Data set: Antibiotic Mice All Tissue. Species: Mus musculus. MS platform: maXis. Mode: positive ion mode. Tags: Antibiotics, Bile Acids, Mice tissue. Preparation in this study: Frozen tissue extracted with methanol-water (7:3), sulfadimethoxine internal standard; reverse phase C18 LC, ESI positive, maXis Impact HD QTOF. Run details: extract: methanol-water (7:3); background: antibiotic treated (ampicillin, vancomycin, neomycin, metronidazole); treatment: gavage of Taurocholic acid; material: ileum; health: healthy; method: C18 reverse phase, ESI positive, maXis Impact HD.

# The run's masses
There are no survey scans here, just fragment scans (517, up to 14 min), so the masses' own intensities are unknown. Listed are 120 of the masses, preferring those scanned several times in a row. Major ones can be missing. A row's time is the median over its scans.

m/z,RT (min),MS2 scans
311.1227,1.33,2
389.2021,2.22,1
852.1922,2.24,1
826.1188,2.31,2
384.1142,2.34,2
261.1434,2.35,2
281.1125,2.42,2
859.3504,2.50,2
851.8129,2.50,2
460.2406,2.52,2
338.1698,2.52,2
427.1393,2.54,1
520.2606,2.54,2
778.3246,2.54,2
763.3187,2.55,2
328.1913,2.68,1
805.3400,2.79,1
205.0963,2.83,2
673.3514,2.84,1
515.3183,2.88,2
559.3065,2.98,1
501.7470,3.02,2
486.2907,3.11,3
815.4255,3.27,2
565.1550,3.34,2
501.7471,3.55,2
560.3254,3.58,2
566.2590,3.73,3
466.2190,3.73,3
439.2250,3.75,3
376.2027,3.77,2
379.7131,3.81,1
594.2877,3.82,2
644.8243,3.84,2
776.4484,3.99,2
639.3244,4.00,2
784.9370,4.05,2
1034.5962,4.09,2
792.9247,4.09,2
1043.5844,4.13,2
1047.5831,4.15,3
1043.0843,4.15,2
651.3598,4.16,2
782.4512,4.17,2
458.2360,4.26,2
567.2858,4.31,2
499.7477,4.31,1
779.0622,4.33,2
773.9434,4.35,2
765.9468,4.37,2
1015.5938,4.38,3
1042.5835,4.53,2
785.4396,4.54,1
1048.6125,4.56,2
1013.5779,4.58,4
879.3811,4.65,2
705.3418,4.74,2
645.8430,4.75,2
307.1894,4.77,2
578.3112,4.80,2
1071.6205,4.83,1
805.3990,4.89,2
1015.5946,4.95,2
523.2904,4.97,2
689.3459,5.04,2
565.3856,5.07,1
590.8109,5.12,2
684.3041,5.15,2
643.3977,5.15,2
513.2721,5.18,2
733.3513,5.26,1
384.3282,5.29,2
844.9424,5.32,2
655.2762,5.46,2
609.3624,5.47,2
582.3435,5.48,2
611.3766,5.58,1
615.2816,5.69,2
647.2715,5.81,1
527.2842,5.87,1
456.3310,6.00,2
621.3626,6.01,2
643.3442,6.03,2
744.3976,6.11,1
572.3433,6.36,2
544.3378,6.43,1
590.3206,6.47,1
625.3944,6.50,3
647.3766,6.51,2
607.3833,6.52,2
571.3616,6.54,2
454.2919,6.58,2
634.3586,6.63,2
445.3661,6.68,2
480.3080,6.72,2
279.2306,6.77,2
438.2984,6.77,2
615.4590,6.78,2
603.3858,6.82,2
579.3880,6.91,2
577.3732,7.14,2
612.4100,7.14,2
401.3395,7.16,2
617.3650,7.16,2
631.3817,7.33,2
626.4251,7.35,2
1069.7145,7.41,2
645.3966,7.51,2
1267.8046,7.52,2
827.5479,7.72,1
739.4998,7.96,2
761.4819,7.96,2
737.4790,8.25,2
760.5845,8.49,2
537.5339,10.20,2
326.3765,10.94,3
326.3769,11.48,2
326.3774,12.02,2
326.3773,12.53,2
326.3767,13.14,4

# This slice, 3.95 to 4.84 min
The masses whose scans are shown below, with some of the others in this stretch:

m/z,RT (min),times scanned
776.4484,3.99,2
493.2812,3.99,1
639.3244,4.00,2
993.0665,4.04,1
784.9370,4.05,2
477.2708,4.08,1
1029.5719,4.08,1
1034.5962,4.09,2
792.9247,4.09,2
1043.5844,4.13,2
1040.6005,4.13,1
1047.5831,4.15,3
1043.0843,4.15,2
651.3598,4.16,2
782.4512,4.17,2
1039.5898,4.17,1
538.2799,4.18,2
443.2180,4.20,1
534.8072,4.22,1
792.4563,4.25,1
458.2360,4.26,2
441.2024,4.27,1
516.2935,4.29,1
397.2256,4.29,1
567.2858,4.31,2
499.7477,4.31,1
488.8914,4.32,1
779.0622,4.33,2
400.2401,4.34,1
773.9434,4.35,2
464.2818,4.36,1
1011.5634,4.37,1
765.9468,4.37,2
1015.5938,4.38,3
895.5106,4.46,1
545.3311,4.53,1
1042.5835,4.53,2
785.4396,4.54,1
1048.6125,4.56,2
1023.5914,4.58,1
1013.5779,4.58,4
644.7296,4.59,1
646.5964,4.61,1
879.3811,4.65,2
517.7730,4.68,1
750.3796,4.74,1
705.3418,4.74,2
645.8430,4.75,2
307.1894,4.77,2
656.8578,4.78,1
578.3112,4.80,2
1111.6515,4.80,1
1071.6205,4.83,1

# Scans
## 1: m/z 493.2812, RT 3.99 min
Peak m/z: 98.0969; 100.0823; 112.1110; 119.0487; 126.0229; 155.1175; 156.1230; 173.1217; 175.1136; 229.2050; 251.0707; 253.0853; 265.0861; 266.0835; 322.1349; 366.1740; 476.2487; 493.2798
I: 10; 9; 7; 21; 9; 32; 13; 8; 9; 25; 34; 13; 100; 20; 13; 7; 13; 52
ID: Low-mass fragments fit 112.1110 C7H14N+, 98.0969 C6H12N+.

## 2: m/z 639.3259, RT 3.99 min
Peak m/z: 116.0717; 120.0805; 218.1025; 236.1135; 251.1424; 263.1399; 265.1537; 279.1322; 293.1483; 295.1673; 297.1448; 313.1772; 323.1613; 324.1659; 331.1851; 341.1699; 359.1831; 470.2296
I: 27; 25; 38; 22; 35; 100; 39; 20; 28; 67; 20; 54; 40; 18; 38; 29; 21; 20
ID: Tentative composition C30H47N4O11+. A better scan would help confirm this.
Peak formulas, by exact mass: 470.2296 C27H34O7+•; 341.1699 C16H25N2O6+; 331.1851 C15H27N2O6+; 297.1448 C14H21N2O5+; 293.1483 C15H21N2O4+; 279.1322 C14H19N2O4+; 265.1537 C14H21N2O3+; 263.1399 C14H19N2O3+; 251.1424 C18H19O+; 236.1135 C9H18NO6+; 218.1025 C9H16NO5+; 120.0805 C8H10N+

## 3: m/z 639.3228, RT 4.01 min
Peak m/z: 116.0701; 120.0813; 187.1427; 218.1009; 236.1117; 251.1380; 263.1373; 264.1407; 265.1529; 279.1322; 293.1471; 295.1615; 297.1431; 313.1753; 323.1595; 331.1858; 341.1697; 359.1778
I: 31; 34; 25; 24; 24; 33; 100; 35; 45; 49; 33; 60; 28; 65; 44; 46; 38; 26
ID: Tentative composition C30H47N4O11+.
Candidates for C30H46N4O11 [M+H]+, with the chance of each: CC(C)CC(NC(=O)C(NCC(=O)C(O)C(O)C(O)CO)C(C)O)C(=O)NC(Cc1ccccc1)C(=O)N1CCCC1C(=O)O (in silico): 0.14; none of these: 0.86
Peak formulas, by exact mass: 341.1697 C16H25N2O6+; 331.1858 C15H27N2O6+; 323.1595 C16H23N2O5+; 313.1753 C15H25N2O5+; 297.1431 C14H21N2O5+; 295.1615 C10H23N4O6+; 279.1322 C14H19N2O4+; 265.1529 C14H21N2O3+; 263.1373 C14H19N2O3+; 251.1380 C13H19N2O3+; 236.1117 C9H18NO6+; 218.1009 C9H16NO5+; 187.1427 C9H19N2O2+; 120.0813 C8H10N+; 116.0701 C5H10NO2+

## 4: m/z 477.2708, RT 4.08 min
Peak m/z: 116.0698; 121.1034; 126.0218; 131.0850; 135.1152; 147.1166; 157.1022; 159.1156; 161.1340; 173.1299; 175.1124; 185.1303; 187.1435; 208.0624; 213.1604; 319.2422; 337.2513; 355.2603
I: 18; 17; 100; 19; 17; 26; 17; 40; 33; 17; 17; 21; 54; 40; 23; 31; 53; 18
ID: Likely formula C24H36N4O6 ([M+H]+, ion C24H37N4O6+).
Peak formulas, by exact mass: 337.2513 C22H31N3+•; 213.1604 C11H21N2O2+; 208.0624 C13H8N2O+•; 187.1435 C9H19N2O2+; 175.1124 C12H15O+; 159.1156 C12H15+; 147.1166 C11H15+; 131.0850 C10H11+; 116.0698 C5H10NO2+

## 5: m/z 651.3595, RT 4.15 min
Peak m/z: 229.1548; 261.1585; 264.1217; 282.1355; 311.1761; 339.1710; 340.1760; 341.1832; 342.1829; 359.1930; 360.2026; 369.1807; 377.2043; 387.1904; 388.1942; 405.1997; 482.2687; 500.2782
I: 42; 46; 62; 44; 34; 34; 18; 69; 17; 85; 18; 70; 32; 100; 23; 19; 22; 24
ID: Likely formula C32H50N4O10 ([M+H]+, ion C32H51N4O10+). Likely class: Carboxylic acids and derivatives.
Candidates for C32H50N4O10 [M+H]+, with the chance of each: CC(C)CC(NC(=O)C(Cc1ccccc1)NCC(=O)C(O)C(O)C(O)CO)C(=O)NC(CC(C)C)C(=O)N1CCCC1C(=O)O (in silico): 0.18; none of these: 0.82
Peak formulas, by exact mass: 482.2687 C20H40N3O10+; 387.1904 C21H27N2O5+; 369.1807 C21H25N2O4+; 360.2026 C17H30NO7+; 340.1760 C17H26NO6+; 339.1710 C20H23N2O3+; 311.1761 C19H23N2O2+; 282.1355 C17H18N2O2+•; 264.1217 C14H18NO4+; 261.1585 C15H21N2O2+; 229.1548 C11H21N2O3+

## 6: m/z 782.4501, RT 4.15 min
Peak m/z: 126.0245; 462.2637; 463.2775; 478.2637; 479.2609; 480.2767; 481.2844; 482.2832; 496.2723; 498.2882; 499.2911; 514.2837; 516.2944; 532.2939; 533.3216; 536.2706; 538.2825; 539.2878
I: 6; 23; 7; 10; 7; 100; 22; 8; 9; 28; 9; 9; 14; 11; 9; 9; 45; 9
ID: Tentative composition C41H68NO11S+.
Candidates for C41H67NO11S [M+H]+, with the chance of each: CC(CCC(=O)NCCS(=O)(=O)O)C1CCC2C3C(OC4OC5OC6(C)CCC7C(C)CCC(C4C)C57OO6)CC4CC(O)CCC4(C)C3CC(O)C12C: 0.15; CC(CCC(=O)NCCS(=O)(=O)O)C1CCC2C3C(O)CC4CC(OC5OC6OC7(C)CCC8C(C)CCC(C5C)C68OO7)CCC4(C)C3CC(O)C12C: 0.15; CC(CCC(=O)NCCS(=O)(=O)O)C1CCC2C3C(O)C(O)C4CC(OC5OC6OC7(C)CCC8C(C)CCC(C5C)C68OO7)CCC4(C)C3CCC12C: 0.13; none of these: 0.57
Peak formulas, by exact mass: 538.2825 C28H44NO7S+; 532.2939 C26H46NO8S+; 514.2837 C26H44NO7S+; 479.2609 C26H39O8+

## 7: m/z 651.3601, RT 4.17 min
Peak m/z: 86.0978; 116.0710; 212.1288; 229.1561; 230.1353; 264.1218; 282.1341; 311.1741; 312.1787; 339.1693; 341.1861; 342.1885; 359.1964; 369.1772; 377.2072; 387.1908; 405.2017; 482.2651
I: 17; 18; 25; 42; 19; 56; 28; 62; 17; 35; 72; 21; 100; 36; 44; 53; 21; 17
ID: Likely formula C32H50N4O10 ([M+H]+, ion C32H51N4O10+). Likely class: Carboxylic acids and derivatives. A better scan would help confirm this.
Candidates for C32H50N4O10 [M+H]+, with the chance of each: CC(C)CC(NC(=O)C(Cc1ccccc1)NCC(=O)C(O)C(O)C(O)CO)C(=O)NC(CC(C)C)C(=O)N1CCCC1C(=O)O (in silico): 0.14; none of these: 0.86
Peak formulas, by exact mass: 482.2651 C29H38O6+•; 405.2017 C21H29N2O6+; 387.1908 C21H27N2O5+; 377.2072 C20H29N2O5+; 359.1964 C20H27N2O4+; 341.1861 C20H25N2O3+; 339.1693 C20H23N2O3+; 311.1741 C19H23N2O2+; 282.1341 C14H20NO5+; 264.1218 C14H18NO4+; 229.1561 C14H19N3+•; 212.1288 C11H18NO3+; 116.0710 C5H10NO2+

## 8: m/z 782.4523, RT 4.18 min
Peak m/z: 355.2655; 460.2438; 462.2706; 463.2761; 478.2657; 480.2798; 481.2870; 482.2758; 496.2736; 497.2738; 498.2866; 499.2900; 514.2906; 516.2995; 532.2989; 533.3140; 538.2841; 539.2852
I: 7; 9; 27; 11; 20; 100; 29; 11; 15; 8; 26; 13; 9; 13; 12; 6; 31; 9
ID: Tentative composition C41H68NO11S+.
Candidates for C41H67NO11S [M+H]+, with the chance of each: CC(CCC(=O)NCCS(=O)(=O)O)C1CCC2C3C(O)C(O)C4CC(OC5OC6OC7(C)CCC8C(C)CCC(C5C)C68OO7)CCC4(C)C3CCC12C: 0.11; CC(CCC(=O)NCCS(=O)(=O)O)C1CCC2C3C(OC4OC5OC6(C)CCC7C(C)CCC(C4C)C57OO6)CC4CC(O)CCC4(C)C3CC(O)C12C: 0.10; CC(CCC(=O)NCCS(=O)(=O)O)C1CCC2C3C(O)CC4CC(OC5OC6OC7(C)CCC8C(C)CCC(C5C)C68OO7)CCC4(C)C3CC(O)C12C: 0.08; none of these: 0.71
Peak formulas, by exact mass: 538.2841 C28H44NO7S+; 533.3140 C27H49O8S+; 532.2989 C30H44O8+•; 516.2995 C26H46NO7S+; 478.2657 C22H40NO10+; 462.2706 C22H40NO9+; 355.2655 C21H39O2S+

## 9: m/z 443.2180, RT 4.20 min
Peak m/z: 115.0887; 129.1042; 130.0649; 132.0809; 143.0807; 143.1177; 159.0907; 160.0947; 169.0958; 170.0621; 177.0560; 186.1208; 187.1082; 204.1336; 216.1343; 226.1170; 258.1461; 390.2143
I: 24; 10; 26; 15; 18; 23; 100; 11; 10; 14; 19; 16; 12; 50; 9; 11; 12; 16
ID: Tentative composition C24H31N2O6+. Likely class: Cinnamic acids and derivatives. A better scan would help confirm this.
Peak formulas, by exact mass: 390.2143 C21H30N2O5+•; 187.1082 C8H15N2O3+; 177.0560 C13H7N+•; 169.0958 C8H13N2O2+; 159.0907 C10H11N2+; 143.1177 C7H15N2O+; 143.0807 C6H11N2O2+; 132.0809 C9H10N+; 130.0649 C9H8N+

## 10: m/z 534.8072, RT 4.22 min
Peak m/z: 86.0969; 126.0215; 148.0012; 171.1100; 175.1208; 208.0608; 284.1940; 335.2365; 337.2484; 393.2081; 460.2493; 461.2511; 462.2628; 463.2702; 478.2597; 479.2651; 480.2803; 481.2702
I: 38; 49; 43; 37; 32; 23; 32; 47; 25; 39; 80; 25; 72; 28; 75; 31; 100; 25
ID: Low-mass fragments fit 86.0969 C5H12N+. Often a marker: 86.0969 (leucine or isoleucine immonium); isomers are possible.

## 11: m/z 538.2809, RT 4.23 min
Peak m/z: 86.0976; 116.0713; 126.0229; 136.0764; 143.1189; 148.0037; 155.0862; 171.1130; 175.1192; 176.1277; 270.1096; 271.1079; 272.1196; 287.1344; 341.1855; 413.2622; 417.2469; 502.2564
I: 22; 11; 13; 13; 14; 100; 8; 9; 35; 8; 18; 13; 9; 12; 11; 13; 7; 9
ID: Tentative composition C26H45NNaO7S+. Likely class: Steroids and steroid derivatives.
Peak formulas, by exact mass: 417.2469 C25H37O3S+; 176.1277 C8H18NO3+; 136.0764 C8H10NO+; 116.0713 C5H10NO2+

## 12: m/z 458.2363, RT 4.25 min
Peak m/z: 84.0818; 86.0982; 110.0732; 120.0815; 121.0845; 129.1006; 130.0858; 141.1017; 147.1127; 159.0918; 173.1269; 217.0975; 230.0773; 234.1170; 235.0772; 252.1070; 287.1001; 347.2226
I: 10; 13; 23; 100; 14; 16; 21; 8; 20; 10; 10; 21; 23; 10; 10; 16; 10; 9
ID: Low-mass fragments fit 120.0815 C8H10N+. Often a marker: 120.0815 (phenylalanine immonium); isomers are possible.

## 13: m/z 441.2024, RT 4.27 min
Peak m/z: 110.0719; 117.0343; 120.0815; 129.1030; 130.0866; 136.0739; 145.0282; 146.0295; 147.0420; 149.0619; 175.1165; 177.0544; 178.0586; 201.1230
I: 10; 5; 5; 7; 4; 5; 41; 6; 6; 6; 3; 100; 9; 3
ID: [M+H]+ of C24H28N2O6, probably Diferuloyl putrescine, COc1cc(C=CC(=O)NCCCCNC(=O)C=Cc2ccc(O)c(OC)c2)ccc1O. Likely class: Cinnamic acids and derivatives.
Candidates for C24H28N2O6 [M+H]+, with the chance of each: Diferuloyl putrescine, COc1cc(C=CC(=O)NCCCCNC(=O)C=Cc2ccc(O)c(OC)c2)ccc1O: 0.80; none of these: 0.20
Peak formulas, by exact mass: 177.0544 C10H9O3+ feruloyl acylium; 145.0282 C9H5O2+; 129.1030 C6H13N2O+; 120.0815 C8H10N+; 117.0343 C8H5O+

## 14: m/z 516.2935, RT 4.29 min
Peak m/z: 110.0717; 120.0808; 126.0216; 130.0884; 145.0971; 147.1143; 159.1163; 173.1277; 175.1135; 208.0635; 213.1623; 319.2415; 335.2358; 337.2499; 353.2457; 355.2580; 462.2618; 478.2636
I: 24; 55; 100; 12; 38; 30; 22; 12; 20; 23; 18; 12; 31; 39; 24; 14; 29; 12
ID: Tentative composition C29H42NO7+. This ion alone may not settle the call.
Peak formulas, by exact mass: 462.2618 C29H36NO4+ loss of 3 H2O; 353.2457 C24H33O2+; 337.2499 C24H33O+; 335.2358 C24H31O+; 319.2415 C24H31+; 213.1623 C16H21+; 159.1163 C12H15+; 120.0808 C8H10N+

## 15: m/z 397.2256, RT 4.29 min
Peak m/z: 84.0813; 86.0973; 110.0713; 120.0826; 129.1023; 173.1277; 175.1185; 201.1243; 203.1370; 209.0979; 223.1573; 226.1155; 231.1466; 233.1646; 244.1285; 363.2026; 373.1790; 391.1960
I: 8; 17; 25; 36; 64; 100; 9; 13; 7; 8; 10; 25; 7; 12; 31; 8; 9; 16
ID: Low-mass fragments fit 86.0973 C5H12N+, 84.0813 C5H10N+. Often a marker: 86.0973 (leucine or isoleucine immonium); isomers are possible.

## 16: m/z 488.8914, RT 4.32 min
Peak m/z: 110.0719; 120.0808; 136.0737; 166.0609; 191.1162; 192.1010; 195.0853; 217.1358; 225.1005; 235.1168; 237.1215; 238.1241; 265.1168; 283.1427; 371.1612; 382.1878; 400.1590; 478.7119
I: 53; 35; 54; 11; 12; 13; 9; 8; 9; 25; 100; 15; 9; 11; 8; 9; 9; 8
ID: Low-mass fragments fit 120.0808 C8H10N+. Often a marker: 120.0808 (phenylalanine immonium); isomers are possible.

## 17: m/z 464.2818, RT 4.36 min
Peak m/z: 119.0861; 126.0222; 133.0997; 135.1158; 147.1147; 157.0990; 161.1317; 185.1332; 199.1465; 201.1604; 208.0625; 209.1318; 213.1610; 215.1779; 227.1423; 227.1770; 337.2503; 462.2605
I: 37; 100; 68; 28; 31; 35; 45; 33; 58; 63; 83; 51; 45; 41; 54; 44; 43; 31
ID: Tentative composition C26H42NO4S+. Likely class: Steroids and steroid derivatives.
Peak formulas, by exact mass: 337.2503 C24H33O+; 227.1423 C16H19O+; 215.1779 C16H23+; 209.1318 C16H17+; 208.0625 C7H14NO4S+; 199.1465 C15H19+; 185.1332 C14H17+; 161.1317 C12H17+; 135.1158 C10H15+; 126.0222 C2H8NO3S+; 119.0861 C9H11+

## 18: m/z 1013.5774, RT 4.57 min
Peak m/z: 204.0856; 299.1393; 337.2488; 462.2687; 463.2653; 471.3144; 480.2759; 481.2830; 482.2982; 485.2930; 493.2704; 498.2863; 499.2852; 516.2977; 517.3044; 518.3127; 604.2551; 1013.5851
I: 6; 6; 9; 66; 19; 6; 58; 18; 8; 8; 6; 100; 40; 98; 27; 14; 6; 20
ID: Tentative composition C52H89N2O13S2+. This ion alone may not settle the call.
Peak formulas, by exact mass: 1013.5851 C52H89N2O13S2+ (precursor); 299.1393 C17H19N2O3+

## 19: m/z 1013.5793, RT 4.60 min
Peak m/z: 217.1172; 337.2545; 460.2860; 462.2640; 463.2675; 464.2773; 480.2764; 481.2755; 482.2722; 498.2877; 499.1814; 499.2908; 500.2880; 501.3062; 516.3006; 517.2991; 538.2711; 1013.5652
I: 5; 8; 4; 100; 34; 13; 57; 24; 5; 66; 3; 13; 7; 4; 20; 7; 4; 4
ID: Tentative composition C52H89N2O13S2+. This ion alone may not settle the call.
Peak formulas, by exact mass: 464.2773 C29H38NO4+; 337.2545 C21H37OS+; 217.1172 C9H17N2O4+

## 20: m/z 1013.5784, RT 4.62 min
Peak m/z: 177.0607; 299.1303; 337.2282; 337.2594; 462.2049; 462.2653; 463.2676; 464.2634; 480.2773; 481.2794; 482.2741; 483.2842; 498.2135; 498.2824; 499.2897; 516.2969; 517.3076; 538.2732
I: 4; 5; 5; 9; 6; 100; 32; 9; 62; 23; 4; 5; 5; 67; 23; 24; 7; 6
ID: Tentative composition C52H89N2O13S2+. This ion alone may not settle the call.
Peak formulas, by exact mass: 462.2049 C31H28NO3+; 337.2594 C17H37O6+; 299.1303 C15H23O4S+

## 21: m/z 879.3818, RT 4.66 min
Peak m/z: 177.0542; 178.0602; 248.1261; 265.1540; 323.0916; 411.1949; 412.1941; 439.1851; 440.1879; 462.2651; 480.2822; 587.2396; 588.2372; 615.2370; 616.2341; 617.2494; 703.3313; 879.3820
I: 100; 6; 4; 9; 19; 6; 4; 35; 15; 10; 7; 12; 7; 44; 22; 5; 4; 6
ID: Likely formula C48H54N4O12 ([M+H]+, ion C48H55N4O12+).
Peak formulas, by exact mass: 879.3820 C48H55N4O12+ (precursor); 615.2370 C39H35O7+; 439.1851 C24H27N2O6+; 265.1540 C14H21N2O3+; 177.0542 C10H9O3+

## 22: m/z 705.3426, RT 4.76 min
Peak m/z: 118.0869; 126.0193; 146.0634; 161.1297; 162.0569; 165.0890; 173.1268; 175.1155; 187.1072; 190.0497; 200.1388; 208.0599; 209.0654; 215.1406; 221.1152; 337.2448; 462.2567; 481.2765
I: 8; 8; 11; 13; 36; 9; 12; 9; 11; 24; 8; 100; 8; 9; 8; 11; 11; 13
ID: Low-mass fragments fit 126.0193 C5H4NO3+, 118.0869 C5H12NO2+.

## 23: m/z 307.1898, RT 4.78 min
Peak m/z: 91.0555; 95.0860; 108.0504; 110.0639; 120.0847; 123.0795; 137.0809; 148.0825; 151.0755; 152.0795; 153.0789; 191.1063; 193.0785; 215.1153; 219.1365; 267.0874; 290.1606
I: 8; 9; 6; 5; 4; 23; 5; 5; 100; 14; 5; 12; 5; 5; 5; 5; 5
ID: Likely formula C18H26O4 ([M+H]+, ion C18H27O4+). A better scan would help confirm this.
Candidates for C18H26O4 [M+H]+, with the chance of each: 5'-Carboxy-gamma-chromanol, Cc1c(O)cc2c(c1C)OC(C)(CCCC(C)C(=O)O)CC2: 0.31; none of these: 0.69
Peak formulas, by exact mass: 219.1365 C14H19O2+ loss of C4H8O2; 191.1063 C12H15O2+; 151.0755 C9H11O2+; 137.0809 C5H13O4+; 123.0795 C8H11O+; 95.0860 C7H11+

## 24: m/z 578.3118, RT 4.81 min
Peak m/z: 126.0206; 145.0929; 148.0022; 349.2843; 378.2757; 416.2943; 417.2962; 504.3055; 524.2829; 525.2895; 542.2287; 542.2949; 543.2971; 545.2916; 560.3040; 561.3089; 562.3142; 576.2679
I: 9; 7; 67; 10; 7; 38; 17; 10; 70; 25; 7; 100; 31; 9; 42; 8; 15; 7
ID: Tentative composition C29H49NNaO7S+. Likely class: Steroids and steroid derivatives.
Peak formulas, by exact mass: 560.3040 C29H47NNaO6S+ loss of H2O; 525.2895 C28H45O7S+ loss of CH4NNa; 126.0206 C2H8NO3S+

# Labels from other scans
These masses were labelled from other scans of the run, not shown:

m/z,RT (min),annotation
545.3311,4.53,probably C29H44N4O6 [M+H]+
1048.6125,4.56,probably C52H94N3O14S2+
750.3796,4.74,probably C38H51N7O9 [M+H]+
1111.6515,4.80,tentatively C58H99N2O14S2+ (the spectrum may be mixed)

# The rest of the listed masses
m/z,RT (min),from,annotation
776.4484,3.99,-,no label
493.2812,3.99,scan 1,no label
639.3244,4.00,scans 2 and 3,tentatively C30H47N4O11+
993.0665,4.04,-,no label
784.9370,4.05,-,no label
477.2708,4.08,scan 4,probably C24H36N4O6 [M+H]+
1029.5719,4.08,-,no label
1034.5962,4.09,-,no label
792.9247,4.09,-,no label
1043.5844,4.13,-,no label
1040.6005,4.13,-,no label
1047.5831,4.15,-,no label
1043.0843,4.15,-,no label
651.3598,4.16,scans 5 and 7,probably C32H50N4O10 [M+H]+
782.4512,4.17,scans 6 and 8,tentatively C41H68NO11S+
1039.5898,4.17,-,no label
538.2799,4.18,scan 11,tentatively C26H45NNaO7S+
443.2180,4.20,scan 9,tentatively C24H31N2O6+
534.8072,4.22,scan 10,no label
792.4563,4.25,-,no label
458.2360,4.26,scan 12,no label
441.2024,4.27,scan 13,"likely Diferuloyl putrescine, C24H28N2O6 [M+H]+"
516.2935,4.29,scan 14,tentatively C29H42NO7+
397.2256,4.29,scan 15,no label
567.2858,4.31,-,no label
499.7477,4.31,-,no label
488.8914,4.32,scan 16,no label
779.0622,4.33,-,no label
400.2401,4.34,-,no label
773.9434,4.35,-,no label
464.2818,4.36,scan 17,tentatively C26H42NO4S+
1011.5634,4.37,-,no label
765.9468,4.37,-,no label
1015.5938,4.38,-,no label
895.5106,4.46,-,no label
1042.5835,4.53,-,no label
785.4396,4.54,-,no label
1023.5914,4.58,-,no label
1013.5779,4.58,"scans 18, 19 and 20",tentatively C52H89N2O13S2+
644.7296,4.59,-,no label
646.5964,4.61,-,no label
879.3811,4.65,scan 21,probably C48H54N4O12 [M+H]+
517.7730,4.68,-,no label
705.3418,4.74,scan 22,no label
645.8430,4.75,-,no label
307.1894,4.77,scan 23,probably C18H26O4 [M+H]+
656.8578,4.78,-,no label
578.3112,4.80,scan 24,tentatively C29H49NNaO7S+
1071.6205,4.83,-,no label